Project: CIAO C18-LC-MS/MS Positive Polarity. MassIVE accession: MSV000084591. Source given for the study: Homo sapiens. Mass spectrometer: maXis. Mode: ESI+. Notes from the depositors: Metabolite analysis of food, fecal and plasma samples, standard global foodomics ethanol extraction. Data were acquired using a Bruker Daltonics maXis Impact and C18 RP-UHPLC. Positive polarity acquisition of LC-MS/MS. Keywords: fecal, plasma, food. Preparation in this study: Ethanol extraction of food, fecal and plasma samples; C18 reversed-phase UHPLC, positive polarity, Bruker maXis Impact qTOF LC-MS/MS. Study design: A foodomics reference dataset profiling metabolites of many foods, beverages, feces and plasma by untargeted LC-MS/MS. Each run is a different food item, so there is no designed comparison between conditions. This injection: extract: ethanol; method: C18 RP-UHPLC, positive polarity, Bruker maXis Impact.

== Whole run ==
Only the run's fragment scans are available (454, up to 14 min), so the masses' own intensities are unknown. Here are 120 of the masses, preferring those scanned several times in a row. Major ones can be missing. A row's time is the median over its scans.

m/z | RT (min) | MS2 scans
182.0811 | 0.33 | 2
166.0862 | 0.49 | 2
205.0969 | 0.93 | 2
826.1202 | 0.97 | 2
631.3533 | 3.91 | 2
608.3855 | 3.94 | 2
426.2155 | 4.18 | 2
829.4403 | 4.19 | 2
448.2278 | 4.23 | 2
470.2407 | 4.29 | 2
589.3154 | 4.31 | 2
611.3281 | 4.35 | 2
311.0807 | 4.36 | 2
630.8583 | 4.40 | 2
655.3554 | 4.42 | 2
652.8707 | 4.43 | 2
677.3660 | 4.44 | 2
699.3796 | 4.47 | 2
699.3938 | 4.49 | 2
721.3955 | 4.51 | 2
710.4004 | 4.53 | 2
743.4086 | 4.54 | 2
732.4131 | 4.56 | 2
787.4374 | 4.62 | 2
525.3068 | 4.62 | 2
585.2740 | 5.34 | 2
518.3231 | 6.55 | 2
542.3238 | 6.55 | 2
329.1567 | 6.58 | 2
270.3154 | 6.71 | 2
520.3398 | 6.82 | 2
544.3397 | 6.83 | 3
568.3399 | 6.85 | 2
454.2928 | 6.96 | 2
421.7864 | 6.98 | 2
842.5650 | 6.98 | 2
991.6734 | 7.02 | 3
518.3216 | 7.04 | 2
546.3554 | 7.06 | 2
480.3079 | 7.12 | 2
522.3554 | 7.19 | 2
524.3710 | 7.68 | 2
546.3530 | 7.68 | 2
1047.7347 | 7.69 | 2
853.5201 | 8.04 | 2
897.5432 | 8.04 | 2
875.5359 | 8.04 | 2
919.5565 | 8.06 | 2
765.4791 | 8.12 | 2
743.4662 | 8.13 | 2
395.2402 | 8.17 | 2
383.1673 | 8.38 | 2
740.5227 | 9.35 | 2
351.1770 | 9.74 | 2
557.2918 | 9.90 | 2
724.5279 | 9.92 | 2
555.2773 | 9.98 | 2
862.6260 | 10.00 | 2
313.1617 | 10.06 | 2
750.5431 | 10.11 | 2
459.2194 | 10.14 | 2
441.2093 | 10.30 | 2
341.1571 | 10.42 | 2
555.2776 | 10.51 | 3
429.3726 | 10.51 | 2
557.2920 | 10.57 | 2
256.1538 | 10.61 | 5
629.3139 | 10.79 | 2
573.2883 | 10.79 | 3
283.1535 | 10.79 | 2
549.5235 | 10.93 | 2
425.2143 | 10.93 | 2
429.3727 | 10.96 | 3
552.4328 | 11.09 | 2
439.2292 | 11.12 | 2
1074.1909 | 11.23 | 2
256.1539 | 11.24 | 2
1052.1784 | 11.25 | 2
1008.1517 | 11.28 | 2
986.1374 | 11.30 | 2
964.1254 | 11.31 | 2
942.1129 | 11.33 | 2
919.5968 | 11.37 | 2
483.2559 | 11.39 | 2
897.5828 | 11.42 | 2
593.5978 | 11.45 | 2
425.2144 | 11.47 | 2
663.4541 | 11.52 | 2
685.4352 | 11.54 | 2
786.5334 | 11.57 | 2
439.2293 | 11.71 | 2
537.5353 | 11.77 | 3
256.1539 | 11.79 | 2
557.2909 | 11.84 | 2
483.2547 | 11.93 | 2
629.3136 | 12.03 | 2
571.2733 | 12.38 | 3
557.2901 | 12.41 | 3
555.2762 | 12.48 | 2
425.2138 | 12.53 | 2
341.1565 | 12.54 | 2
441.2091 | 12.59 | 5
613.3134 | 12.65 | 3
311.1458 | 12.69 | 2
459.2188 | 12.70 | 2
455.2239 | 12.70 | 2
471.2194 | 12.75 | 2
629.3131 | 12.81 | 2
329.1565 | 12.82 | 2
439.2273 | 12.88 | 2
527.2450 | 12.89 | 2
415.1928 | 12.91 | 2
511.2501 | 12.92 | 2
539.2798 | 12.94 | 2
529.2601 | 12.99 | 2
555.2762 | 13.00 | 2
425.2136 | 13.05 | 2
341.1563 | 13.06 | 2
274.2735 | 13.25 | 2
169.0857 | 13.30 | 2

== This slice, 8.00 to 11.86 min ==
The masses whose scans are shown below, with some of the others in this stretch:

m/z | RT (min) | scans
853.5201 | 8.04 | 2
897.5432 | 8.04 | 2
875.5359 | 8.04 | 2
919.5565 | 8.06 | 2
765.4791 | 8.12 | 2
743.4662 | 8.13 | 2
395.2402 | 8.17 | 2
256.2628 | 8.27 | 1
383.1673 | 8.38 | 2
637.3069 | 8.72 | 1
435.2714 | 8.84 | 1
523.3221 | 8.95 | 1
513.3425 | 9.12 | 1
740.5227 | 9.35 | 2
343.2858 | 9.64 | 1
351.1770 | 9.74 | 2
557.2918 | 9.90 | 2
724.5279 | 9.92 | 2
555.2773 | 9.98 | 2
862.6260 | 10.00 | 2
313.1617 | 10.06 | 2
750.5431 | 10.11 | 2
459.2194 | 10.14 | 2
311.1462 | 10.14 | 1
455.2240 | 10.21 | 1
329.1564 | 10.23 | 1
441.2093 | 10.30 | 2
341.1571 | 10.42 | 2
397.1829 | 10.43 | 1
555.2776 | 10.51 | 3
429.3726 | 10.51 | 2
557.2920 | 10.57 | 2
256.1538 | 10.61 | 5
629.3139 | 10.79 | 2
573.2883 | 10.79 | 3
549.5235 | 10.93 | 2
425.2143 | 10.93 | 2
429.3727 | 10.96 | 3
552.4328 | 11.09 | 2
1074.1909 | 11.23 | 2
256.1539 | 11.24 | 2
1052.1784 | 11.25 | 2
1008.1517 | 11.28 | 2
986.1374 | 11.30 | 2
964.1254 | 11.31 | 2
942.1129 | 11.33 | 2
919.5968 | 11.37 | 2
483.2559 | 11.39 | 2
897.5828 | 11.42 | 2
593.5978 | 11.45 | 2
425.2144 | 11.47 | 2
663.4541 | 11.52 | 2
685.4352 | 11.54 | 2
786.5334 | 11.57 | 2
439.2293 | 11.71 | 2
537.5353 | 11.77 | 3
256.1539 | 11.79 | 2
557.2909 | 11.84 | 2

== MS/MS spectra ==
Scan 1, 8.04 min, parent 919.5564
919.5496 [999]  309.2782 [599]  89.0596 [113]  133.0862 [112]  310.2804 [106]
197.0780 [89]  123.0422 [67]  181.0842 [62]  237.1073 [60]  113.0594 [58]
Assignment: Fragments with one fitting formula: 133.0862 C6H13O3+, 113.0594 C6H9O2+, 89.0596 C4H9O2+. Possible markers: 133.0862 (polyethylene glycol unit), 89.0596 (polyethylene glycol unit). Formula: undetermined. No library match.

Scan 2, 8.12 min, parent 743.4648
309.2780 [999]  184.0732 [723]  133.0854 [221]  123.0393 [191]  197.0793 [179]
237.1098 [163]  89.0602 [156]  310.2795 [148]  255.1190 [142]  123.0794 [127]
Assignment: Fragments with one fitting formula: 133.0854 C6H13O3+, 89.0602 C4H9O2+. Possible markers: 133.0854 (polyethylene glycol unit), 89.0602 (polyethylene glycol unit). Formula: undetermined. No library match.

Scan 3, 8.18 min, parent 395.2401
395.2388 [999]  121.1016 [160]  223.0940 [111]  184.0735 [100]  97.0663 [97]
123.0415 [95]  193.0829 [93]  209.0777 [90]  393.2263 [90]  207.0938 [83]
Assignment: Fragments with one fitting formula: 121.1016 C9H13+. Formula: undetermined. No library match.

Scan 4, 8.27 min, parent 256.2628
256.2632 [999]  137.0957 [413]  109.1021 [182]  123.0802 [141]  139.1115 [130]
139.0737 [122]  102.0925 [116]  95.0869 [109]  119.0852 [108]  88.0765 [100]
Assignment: Tentative composition C16H34NO+. This scan alone may not settle the call.

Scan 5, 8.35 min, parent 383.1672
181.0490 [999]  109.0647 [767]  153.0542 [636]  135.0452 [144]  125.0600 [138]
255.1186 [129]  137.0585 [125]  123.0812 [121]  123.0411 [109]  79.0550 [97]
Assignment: Fragments with one fitting formula: 153.0542 C8H9O3+, 125.0600 C7H9O2+, 109.0647 C7H9O+. Formula: undetermined. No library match.

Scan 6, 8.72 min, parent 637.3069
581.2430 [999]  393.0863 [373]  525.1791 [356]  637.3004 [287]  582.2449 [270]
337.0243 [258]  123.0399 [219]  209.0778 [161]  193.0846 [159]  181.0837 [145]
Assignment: Neutral losses: C4H8 to 581.2430. Formula: undetermined. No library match.

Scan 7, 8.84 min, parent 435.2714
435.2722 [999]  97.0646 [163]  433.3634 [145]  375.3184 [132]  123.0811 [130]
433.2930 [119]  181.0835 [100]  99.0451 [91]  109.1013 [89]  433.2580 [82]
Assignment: Tentative composition C23H40NaO6+.
Ranked candidates for C23H40O6 [M+Na]+:
  CCCCCCC(O)CC=CCCCCCCC(C(=O)OC)=C(O)C(=O)OCC 0.15
  not listed 0.85
Peak formulas, by exact mass:
  m/z 97.0646 C6H9O+
  m/z 109.1013 C8H13+
  m/z 435.2722 precursor

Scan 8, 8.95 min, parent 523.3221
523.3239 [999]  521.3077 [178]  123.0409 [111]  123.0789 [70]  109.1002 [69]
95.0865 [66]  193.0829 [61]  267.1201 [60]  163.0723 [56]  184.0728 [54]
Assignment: Formula: undetermined. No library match.

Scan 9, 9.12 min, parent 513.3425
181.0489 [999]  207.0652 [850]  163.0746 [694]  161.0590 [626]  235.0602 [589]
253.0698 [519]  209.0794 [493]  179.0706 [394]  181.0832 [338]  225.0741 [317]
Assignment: C28H49O8+; most likely C28H48O8 as [M+H]+. No structure assigned.
Peak formulas, by exact mass:
  m/z 161.0590 C10H9O2+
  m/z 163.0746 C10H11O2+
  m/z 179.0706 C10H11O3+
  m/z 181.0489 C9H9O4+
  m/z 207.0652 C11H11O4+
  m/z 235.0602 C12H11O5+
  m/z 253.0698 C12H13O6+

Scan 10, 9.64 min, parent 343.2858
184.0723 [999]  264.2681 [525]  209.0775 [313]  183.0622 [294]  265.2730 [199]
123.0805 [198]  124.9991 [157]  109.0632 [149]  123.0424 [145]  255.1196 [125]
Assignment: Formula: undetermined. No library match.

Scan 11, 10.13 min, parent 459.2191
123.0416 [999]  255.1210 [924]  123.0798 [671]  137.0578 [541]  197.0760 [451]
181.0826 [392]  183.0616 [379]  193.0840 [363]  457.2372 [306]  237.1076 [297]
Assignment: Formula: undetermined. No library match.

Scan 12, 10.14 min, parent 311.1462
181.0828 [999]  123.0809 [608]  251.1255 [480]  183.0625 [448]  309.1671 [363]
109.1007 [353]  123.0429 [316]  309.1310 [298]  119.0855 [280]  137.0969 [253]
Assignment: Tentative composition C14H24NaO6+. This spectrum alone may not be enough to confirm it.
Peak formulas, by exact mass:
  m/z 109.1007 C8H13+
  m/z 119.0855 C9H11+
  m/z 137.0969 C9H13O+
  m/z 183.0625 C7H12NaO4+
  m/z 251.1255 C12H20NaO4+ (C2H4O2 lost)

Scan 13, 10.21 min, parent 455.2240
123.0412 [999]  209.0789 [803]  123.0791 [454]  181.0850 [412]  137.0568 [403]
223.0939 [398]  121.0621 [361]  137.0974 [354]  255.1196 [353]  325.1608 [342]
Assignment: C21H36NaO9+; most likely C21H36O9 as [M+Na]+. No structure assigned. This scan alone may not settle the call.
Peak formulas, by exact mass:
  m/z 121.0621 C6H10NaO+
  m/z 223.0939 C10H16NaO4+
  m/z 325.1608 C15H26NaO6+

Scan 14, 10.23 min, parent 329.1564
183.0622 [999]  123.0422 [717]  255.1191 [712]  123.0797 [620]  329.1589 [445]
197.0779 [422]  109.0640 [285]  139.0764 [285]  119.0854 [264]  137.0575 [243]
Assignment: Fragments with one fitting formula: 119.0854 C9H11+. Formula: undetermined. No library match.

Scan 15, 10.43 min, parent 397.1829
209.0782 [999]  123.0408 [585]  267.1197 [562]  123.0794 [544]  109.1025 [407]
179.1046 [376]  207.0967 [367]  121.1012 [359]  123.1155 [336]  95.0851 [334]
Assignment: Tentative composition C18H30NaO8+.
Peak formulas, by exact mass:
  m/z 95.0851 C7H11+
  m/z 121.1012 C9H13+
  m/z 179.1046 C9H16NaO2+

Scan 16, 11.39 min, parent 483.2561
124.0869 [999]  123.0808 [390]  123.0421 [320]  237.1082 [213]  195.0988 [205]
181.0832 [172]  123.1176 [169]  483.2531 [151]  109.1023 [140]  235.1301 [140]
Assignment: Fragments with one fitting formula: 124.0869 C6H10N3+. Candidate ion formulas, none certain: C21H35N6O7+ 0.10. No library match.

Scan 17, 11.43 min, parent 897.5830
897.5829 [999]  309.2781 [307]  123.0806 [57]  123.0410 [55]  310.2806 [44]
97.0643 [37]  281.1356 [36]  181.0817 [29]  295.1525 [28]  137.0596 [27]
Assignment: Fragments with one fitting formula: 97.0643 C6H9O+. Formula: undetermined. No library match.

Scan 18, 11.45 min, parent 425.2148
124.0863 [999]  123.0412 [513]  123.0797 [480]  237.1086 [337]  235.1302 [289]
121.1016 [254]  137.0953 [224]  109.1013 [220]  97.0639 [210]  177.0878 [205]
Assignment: C20H34NaO8+; most likely C20H34O8 as [M+Na]+. No structure assigned. This scan alone may not settle the call.
Peak formulas, by exact mass:
  m/z 97.0639 C6H9O+
  m/z 109.1013 C8H13+
  m/z 121.1016 C9H13+
  m/z 137.0953 C9H13O+
  m/z 177.0878 C9H14NaO2+
  m/z 235.1302 C12H20NaO3+

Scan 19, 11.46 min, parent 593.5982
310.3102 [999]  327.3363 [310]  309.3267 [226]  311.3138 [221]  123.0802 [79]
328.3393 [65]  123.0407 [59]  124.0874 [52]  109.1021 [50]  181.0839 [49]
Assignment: [M+H]+ of C38H76N2O2; a weak lead is CCCCCCCCCCCCCCCCCC(=O)NCCNC(=O)CCCCCCCCCCCCCCCCC or something close to it.
Peak formulas, by exact mass:
  m/z 309.3267 C20H41N2+
  m/z 310.3102 C20H40NO+
  m/z 327.3363 C20H43N2O+

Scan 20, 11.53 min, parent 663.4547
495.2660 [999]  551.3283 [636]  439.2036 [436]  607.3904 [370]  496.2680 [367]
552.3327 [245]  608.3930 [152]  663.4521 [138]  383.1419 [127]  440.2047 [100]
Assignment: C42H63O4P, seen as [M+H]+. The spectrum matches Tris(2,4-di-tert-butylphenyl)phosphate, CC(C)(C)c1ccc(OP(=O)(Oc2ccc(C(C)(C)C)cc2C(C)(C)C)Oc2ccc(C(C)(C)C)cc2C(C)(C)C)c(C(C)(C)C)c1 (MSI level 2). Class: Organic phosphoric acids and derivatives.
Peak formulas, by exact mass:
  m/z 439.2036 C26H32O4P+
  m/z 495.2660 C30H40O4P+
  m/z 551.3283 C34H48O4P+
  m/z 607.3904 C38H56O4P+ (C4H8 lost)
  m/z 663.4521 precursor

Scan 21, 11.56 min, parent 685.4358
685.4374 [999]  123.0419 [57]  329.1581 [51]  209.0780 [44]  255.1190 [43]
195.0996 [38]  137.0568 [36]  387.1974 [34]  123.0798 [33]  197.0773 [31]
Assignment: Comes out with scan 20, and the two masses fit one molecule, C42H63O4P, as [M+H]+ there and [M+Na]+ here. Going by this scan only: Formula: undetermined. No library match.

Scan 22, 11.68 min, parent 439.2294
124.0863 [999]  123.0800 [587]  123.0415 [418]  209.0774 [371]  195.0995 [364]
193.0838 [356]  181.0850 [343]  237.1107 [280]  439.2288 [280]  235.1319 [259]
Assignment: Fragments with one fitting formula: 124.0863 C6H10N3+. Formula: undetermined. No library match.

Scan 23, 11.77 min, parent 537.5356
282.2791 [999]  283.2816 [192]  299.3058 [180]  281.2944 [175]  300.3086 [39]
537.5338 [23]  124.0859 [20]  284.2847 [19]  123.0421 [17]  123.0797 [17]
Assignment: [M+H]+ of C34H68N2O2; a weak lead is N-[2-(hexadecanoylamino)ethyl]hexadecanamide, CCCCCCCCCCCCCCCC(=O)NCCNC(=O)CCCCCCCCCCCCCCC or something close to it. Class: Fatty Acyls.
Peak formulas, by exact mass:
  m/z 281.2944 C18H37N2+
  m/z 282.2791 C18H36NO+
  m/z 299.3058 C18H39N2O+
  m/z 537.5338 precursor

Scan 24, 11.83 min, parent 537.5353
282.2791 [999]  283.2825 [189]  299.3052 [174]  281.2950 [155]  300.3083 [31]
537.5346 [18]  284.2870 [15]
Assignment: [M+H]+ of C34H68N2O2; a weak lead is N-[2-(hexadecanoylamino)ethyl]hexadecanamide, CCCCCCCCCCCCCCCC(=O)NCCNC(=O)CCCCCCCCCCCCCCC or something close to it. Class: Fatty Acyls.
Peak formulas, by exact mass:
  m/z 281.2950 C18H37N2+
  m/z 282.2791 C18H36NO+
  m/z 299.3052 C18H39N2O+
  m/z 537.5346 precursor

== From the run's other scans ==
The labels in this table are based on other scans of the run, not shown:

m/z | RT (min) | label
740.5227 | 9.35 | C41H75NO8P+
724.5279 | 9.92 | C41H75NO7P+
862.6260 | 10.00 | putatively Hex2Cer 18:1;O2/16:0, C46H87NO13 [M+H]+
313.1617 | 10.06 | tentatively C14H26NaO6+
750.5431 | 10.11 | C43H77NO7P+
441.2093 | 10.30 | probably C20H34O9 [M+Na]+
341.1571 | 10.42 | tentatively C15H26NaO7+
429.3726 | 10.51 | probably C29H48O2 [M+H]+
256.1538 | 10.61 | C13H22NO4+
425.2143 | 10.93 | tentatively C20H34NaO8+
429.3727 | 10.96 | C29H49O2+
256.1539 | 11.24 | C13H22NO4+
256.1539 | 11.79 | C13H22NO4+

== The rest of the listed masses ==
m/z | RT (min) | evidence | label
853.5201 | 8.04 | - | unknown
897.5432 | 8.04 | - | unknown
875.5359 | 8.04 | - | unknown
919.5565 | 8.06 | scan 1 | unknown
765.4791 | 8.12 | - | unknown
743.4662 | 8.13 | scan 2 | unknown
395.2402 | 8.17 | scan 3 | unknown
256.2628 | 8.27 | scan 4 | tentatively C16H34NO+
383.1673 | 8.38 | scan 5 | unknown
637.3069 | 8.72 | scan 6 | unknown
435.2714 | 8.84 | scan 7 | tentatively C23H40NaO6+
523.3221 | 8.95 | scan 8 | unknown
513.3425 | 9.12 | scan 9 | probably C28H48O8 [M+H]+
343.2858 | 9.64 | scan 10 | unknown
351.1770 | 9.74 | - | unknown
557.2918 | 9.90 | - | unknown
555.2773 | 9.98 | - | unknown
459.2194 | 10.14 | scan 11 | unknown
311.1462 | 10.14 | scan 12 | tentatively C14H24NaO6+
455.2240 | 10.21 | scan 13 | probably C21H36O9 [M+Na]+
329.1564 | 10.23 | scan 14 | unknown
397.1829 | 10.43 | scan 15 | tentatively C18H30NaO8+
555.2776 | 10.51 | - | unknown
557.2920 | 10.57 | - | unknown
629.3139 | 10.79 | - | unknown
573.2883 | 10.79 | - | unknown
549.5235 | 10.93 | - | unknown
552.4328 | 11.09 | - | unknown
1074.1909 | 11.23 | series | probably a PEG-type polymer or detergent, in a series 44.026 Da apart in neutral mass
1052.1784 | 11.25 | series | probably a PEG-type polymer or detergent, in a series 44.026 Da apart in neutral mass
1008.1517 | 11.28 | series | probably a PEG-type polymer or detergent, in a series 44.026 Da apart in neutral mass
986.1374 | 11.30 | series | probably a PEG-type polymer or detergent, in a series 44.026 Da apart in neutral mass
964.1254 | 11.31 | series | probably a PEG-type polymer or detergent, in a series 44.026 Da apart in neutral mass
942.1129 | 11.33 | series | probably a PEG-type polymer or detergent, in a series 44.026 Da apart in neutral mass
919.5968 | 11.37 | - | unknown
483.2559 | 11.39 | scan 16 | unknown
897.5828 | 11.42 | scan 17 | unknown
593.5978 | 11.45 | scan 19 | tentatively CCCCCCCCCCCCCCCCCC(=O)NCCNC(=O)CCCCCCCCCCCCCCCCC or an isomer, C38H76N2O2 [M+H]+, usually a lab contaminant
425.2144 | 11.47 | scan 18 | probably C20H34O8 [M+Na]+
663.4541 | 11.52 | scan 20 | putatively Tris(2,4-di-tert-butylphenyl)phosphate, C42H63O4P [M+H]+, usually a lab contaminant
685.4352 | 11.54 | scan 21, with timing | probably [M+Na]+ of the molecule that gives 663.4541 (putatively Tris(2,4-di-tert-butylphenyl)phosphate), usually a lab contaminant
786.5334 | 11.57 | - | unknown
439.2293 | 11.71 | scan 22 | unknown
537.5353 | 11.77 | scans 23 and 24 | tentatively N-[2-(hexadecanoylamino)ethyl]hexadecanamide or an isomer, C34H68N2O2 [M+H]+, usually a lab contaminant
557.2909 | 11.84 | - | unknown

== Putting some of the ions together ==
- At 11.52 min, 2 masses probably come from one molecule, putatively Tris(2,4-di-tert-butylphenyl)phosphate (C42H63O4P), usually a lab contaminant: 663.4541 [M+H]+ and 685.4352 [M+Na]+.